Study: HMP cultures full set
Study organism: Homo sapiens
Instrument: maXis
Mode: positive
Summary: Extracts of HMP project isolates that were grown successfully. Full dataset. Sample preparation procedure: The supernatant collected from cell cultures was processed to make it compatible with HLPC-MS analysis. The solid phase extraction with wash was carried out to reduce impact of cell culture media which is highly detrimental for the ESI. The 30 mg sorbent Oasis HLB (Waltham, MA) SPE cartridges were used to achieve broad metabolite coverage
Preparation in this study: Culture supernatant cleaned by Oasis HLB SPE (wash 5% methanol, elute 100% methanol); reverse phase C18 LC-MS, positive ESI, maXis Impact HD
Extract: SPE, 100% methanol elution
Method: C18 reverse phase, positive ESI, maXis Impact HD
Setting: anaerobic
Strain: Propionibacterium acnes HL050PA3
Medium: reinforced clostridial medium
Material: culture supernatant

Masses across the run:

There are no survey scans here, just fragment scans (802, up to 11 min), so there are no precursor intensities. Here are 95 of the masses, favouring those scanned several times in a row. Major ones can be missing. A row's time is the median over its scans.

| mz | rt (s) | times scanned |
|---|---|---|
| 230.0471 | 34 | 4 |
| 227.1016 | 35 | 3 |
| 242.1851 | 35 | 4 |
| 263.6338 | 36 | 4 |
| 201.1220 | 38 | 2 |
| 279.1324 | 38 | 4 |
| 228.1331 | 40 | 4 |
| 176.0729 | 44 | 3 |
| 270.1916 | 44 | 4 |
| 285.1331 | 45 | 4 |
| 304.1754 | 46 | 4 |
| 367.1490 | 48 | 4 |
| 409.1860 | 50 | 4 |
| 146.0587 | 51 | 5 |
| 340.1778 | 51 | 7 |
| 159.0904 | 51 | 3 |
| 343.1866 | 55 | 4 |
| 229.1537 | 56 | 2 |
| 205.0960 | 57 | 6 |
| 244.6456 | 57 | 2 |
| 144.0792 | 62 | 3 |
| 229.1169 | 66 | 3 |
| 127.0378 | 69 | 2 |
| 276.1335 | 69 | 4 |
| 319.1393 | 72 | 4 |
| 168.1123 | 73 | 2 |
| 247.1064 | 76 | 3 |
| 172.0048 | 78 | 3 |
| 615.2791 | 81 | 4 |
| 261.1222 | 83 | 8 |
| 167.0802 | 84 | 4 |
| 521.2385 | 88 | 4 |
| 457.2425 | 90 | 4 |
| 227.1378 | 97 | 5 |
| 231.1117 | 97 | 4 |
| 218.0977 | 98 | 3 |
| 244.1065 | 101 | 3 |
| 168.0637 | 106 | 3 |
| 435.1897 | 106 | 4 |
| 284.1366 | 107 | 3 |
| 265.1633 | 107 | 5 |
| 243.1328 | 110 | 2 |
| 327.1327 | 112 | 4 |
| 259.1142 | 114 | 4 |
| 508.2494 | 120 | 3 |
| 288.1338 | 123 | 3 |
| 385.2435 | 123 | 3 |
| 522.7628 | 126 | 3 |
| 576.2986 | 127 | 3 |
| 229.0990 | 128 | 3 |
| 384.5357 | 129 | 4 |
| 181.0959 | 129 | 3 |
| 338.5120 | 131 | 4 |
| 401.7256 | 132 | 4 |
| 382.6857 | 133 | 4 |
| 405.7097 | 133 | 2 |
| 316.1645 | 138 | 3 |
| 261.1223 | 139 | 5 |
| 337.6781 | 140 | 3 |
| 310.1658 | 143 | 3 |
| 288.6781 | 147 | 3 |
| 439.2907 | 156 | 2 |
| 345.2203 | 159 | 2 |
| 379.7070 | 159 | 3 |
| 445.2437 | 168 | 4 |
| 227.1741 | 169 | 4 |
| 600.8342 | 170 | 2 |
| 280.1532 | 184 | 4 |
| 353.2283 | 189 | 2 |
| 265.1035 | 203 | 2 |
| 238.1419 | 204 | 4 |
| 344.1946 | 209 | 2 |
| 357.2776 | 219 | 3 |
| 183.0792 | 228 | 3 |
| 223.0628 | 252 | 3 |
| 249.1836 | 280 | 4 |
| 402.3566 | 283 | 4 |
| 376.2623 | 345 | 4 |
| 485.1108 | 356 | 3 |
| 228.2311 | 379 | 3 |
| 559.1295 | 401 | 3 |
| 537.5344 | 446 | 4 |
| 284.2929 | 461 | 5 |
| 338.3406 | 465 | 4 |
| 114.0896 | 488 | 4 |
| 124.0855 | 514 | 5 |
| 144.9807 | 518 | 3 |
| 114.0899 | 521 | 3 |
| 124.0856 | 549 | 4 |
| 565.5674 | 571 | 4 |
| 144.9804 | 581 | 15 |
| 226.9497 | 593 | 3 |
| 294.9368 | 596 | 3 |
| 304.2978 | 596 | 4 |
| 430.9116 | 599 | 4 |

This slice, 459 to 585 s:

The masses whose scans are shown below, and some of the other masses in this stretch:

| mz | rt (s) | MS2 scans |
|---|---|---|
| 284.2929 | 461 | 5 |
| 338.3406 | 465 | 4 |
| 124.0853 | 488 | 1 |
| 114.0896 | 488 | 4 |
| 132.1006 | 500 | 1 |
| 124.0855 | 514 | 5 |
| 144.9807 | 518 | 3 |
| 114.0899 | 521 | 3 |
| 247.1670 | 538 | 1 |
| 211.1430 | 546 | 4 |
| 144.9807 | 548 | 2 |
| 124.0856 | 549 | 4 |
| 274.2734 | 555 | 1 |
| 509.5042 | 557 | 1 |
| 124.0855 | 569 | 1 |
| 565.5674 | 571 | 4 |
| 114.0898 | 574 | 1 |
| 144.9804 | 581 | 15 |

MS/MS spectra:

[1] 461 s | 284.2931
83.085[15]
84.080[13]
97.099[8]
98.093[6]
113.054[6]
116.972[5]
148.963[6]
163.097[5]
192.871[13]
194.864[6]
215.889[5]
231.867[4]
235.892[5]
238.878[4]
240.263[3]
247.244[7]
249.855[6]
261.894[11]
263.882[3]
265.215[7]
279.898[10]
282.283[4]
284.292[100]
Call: Tentative composition C18H38NO+. This scan alone may not settle the call.

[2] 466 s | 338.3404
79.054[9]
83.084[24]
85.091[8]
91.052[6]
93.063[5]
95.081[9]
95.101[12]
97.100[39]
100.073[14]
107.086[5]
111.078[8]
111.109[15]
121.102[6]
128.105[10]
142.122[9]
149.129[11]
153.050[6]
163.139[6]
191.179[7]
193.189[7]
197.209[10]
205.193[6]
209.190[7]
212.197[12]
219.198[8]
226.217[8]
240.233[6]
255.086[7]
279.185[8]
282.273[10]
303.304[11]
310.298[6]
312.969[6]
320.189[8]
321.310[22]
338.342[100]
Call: Probably FA 22:1 amide, C22H43NO, as [M+H]+.

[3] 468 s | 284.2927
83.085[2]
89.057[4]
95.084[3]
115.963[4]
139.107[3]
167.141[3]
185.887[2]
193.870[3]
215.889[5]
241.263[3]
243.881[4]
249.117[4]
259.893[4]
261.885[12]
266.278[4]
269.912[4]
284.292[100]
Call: Tentative composition C18H38NO+. This scan alone may not settle the call.

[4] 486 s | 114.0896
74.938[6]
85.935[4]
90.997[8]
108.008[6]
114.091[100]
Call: Tentative composition C6H12NO+.

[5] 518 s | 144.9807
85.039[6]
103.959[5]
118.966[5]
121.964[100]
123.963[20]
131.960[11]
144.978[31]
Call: Reads as inorganic or metal-containing ion. Confidence 0.80.

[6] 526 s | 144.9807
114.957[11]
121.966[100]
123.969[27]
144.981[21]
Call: Tentative composition C2H7ClO3P+. This scan alone may not settle the call. Much of the strong signal is not assigned to this ion.

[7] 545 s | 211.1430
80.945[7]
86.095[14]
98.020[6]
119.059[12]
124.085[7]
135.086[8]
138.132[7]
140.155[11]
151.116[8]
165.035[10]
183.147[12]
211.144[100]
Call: Tentative composition C11H19N2O2+.

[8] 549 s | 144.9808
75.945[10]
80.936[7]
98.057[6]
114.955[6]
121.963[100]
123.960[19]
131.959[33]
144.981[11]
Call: Reads as inorganic or metal-containing ion. Confidence 0.80.

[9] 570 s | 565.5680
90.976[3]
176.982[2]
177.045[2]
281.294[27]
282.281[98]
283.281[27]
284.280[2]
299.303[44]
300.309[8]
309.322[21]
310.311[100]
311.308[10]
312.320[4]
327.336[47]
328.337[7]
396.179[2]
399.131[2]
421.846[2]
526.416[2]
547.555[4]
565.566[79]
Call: Likely N-[2-(hexadecanoylamino)ethyl]octadecanamide, CCCCCCCCCCCCCCCCCC(=O)NCCNC(=O)CCCCCCCCCCCCCCC or a close isomer (C36H72N2O2, [M+H]+). This scan alone may not settle the call. Confidence 0.73.
Annotated peaks: 565.566: C36H73N2O2+ precursor | 327.336: C20H43N2O+ | 310.311: C20H40NO+ | 299.303: C18H39N2O+ | 281.294: C18H37N2+

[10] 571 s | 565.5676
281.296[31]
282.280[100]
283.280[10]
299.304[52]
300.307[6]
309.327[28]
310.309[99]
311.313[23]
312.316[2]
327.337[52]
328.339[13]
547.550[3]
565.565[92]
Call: Likely N-[2-(hexadecanoylamino)ethyl]octadecanamide, CCCCCCCCCCCCCCCCCC(=O)NCCNC(=O)CCCCCCCCCCCCCCC or a close isomer (C36H72N2O2, [M+H]+). Confidence 0.73. Likely class: Fatty Acyls.
Annotated peaks: 565.565: C36H73N2O2+ precursor | 327.337: C20H43N2O+ | 310.309: C20H40NO+ | 309.327: C20H41N2+ | 299.304: C18H39N2O+ | 282.280: C18H36NO+ | 281.296: C18H37N2+

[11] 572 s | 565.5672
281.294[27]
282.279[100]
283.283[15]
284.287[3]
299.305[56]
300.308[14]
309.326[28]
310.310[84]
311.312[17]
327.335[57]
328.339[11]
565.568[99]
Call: Likely N-[2-(hexadecanoylamino)ethyl]octadecanamide, CCCCCCCCCCCCCCCCCC(=O)NCCNC(=O)CCCCCCCCCCCCCCC or a close isomer (C36H72N2O2, [M+H]+). Confidence 0.73.
Annotated peaks: 565.568: C36H73N2O2+ precursor | 327.335: C20H43N2O+ | 310.310: C20H40NO+ | 309.326: C20H41N2+ | 299.305: C18H39N2O+ | 282.279: C18H36NO+ | 281.294: C18H37N2+

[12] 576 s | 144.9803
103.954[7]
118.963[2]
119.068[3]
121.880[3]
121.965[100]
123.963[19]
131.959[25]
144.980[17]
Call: Reads as inorganic or metal-containing ion. Confidence 0.80.

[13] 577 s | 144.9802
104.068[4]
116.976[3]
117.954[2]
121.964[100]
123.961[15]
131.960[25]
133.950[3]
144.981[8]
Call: Reads as inorganic or metal-containing ion. Confidence 0.80.

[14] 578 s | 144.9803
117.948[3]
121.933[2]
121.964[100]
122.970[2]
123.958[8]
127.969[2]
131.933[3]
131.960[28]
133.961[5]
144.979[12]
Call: Reads as inorganic or metal-containing ion. Confidence 0.80.

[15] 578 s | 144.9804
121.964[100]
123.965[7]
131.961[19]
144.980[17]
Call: Tentative composition C2H7ClO3P+. This scan alone may not settle the call. Much of the strong signal is not assigned to this ion.

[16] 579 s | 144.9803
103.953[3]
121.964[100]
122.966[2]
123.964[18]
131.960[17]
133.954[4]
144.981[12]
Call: Reads as inorganic or metal-containing ion. Confidence 0.80.

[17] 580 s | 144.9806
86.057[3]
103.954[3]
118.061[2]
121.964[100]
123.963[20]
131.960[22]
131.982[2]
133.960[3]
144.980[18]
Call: Reads as inorganic or metal-containing ion. Confidence 0.80.

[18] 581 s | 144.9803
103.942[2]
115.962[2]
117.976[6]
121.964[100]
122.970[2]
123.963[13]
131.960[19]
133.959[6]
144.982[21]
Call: Reads as inorganic or metal-containing ion. Confidence 0.80.

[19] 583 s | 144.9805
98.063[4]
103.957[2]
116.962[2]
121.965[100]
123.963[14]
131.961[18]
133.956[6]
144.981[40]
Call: Reads as inorganic or metal-containing ion. Confidence 0.80.

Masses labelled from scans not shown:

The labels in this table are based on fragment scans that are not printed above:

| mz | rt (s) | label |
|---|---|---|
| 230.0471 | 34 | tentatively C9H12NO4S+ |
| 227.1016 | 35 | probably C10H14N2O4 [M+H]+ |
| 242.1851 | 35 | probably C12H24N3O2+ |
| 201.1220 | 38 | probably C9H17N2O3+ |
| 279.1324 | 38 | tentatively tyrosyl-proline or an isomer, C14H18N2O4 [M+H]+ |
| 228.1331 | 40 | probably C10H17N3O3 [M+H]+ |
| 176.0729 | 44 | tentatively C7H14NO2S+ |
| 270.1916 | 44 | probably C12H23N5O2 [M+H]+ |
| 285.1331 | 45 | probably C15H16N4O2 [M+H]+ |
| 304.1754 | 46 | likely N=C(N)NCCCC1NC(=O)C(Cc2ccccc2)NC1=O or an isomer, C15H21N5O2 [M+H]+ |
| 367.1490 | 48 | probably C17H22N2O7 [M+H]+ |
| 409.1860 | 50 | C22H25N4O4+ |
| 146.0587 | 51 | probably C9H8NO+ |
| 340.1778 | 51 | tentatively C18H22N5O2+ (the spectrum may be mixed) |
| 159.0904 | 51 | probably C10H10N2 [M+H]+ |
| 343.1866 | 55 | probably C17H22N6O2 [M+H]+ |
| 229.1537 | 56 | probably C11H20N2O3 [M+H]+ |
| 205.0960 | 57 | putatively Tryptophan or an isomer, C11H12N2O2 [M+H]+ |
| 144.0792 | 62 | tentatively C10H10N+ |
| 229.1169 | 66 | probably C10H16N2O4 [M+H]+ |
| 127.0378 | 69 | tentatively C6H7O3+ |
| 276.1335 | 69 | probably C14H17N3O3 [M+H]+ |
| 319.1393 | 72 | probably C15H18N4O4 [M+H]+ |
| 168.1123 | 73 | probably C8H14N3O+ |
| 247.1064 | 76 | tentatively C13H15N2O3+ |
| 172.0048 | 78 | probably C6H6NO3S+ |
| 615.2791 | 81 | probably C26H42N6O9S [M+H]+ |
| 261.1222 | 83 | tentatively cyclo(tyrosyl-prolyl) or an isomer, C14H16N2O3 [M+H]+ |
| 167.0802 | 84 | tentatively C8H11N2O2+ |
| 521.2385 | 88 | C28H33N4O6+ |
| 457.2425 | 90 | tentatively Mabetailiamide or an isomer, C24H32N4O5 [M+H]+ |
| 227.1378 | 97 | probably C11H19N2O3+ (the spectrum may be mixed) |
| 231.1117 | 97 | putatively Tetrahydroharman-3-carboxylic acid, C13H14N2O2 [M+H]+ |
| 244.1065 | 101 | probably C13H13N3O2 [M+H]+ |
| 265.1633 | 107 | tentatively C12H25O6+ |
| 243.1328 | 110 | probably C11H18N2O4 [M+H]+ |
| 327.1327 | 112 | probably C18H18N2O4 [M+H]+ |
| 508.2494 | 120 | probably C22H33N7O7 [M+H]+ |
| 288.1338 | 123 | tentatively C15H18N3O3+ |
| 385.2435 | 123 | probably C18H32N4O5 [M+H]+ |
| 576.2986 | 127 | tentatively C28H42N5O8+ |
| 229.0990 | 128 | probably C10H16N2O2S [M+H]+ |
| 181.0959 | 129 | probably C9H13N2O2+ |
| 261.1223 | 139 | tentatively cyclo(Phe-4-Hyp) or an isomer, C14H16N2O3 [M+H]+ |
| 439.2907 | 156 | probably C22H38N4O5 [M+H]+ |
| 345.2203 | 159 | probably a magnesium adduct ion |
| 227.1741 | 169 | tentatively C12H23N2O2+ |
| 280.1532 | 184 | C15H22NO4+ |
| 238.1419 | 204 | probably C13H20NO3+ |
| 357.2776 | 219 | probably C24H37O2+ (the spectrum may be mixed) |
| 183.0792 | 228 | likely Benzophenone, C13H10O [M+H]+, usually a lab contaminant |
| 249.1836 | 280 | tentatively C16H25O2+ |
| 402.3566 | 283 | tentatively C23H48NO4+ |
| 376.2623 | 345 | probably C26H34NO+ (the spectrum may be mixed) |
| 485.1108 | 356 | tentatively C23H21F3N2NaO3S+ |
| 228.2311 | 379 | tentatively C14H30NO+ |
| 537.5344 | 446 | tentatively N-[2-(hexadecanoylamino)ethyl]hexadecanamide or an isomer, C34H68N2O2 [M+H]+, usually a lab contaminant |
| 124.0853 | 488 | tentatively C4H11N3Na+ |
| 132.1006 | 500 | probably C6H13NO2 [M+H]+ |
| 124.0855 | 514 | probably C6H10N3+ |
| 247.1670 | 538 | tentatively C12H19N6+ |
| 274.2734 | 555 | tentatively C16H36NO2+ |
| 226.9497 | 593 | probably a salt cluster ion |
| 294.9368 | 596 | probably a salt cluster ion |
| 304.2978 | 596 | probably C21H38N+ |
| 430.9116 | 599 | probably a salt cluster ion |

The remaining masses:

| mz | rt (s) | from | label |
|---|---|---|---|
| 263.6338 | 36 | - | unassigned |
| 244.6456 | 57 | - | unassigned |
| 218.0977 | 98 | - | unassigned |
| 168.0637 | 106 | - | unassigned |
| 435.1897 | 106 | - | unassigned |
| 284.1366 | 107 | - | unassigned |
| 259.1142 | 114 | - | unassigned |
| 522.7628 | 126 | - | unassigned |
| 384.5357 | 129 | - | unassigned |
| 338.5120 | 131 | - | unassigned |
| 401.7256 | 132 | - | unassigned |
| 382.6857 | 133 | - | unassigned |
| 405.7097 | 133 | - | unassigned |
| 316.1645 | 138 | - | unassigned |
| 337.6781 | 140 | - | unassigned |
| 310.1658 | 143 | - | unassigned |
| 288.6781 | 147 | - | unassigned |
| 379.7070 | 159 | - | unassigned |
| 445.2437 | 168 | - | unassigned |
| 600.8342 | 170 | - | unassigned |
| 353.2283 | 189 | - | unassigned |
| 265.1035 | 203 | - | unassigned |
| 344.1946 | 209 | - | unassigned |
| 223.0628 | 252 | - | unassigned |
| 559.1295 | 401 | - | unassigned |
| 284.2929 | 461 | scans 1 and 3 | tentatively C18H38NO+ |
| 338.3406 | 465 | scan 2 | likely FA 22:1 amide, C22H43NO [M+H]+, usually a lab contaminant |
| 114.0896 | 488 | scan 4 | tentatively C6H12NO+ |
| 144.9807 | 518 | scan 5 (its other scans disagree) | probably an inorganic or metal-containing ion |
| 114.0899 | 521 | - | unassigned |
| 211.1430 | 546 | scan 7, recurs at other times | tentatively C11H19N2O2+ (perhaps background, or a peak's tail) |
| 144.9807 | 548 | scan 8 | probably an inorganic or metal-containing ion |
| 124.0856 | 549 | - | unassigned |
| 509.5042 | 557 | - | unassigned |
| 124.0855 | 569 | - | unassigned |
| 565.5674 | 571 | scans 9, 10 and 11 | likely N-[2-(hexadecanoylamino)ethyl]octadecanamide or an isomer, C36H72N2O2 [M+H]+, usually a lab contaminant |
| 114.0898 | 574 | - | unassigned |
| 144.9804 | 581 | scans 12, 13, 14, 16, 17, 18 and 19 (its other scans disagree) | probably an inorganic or metal-containing ion |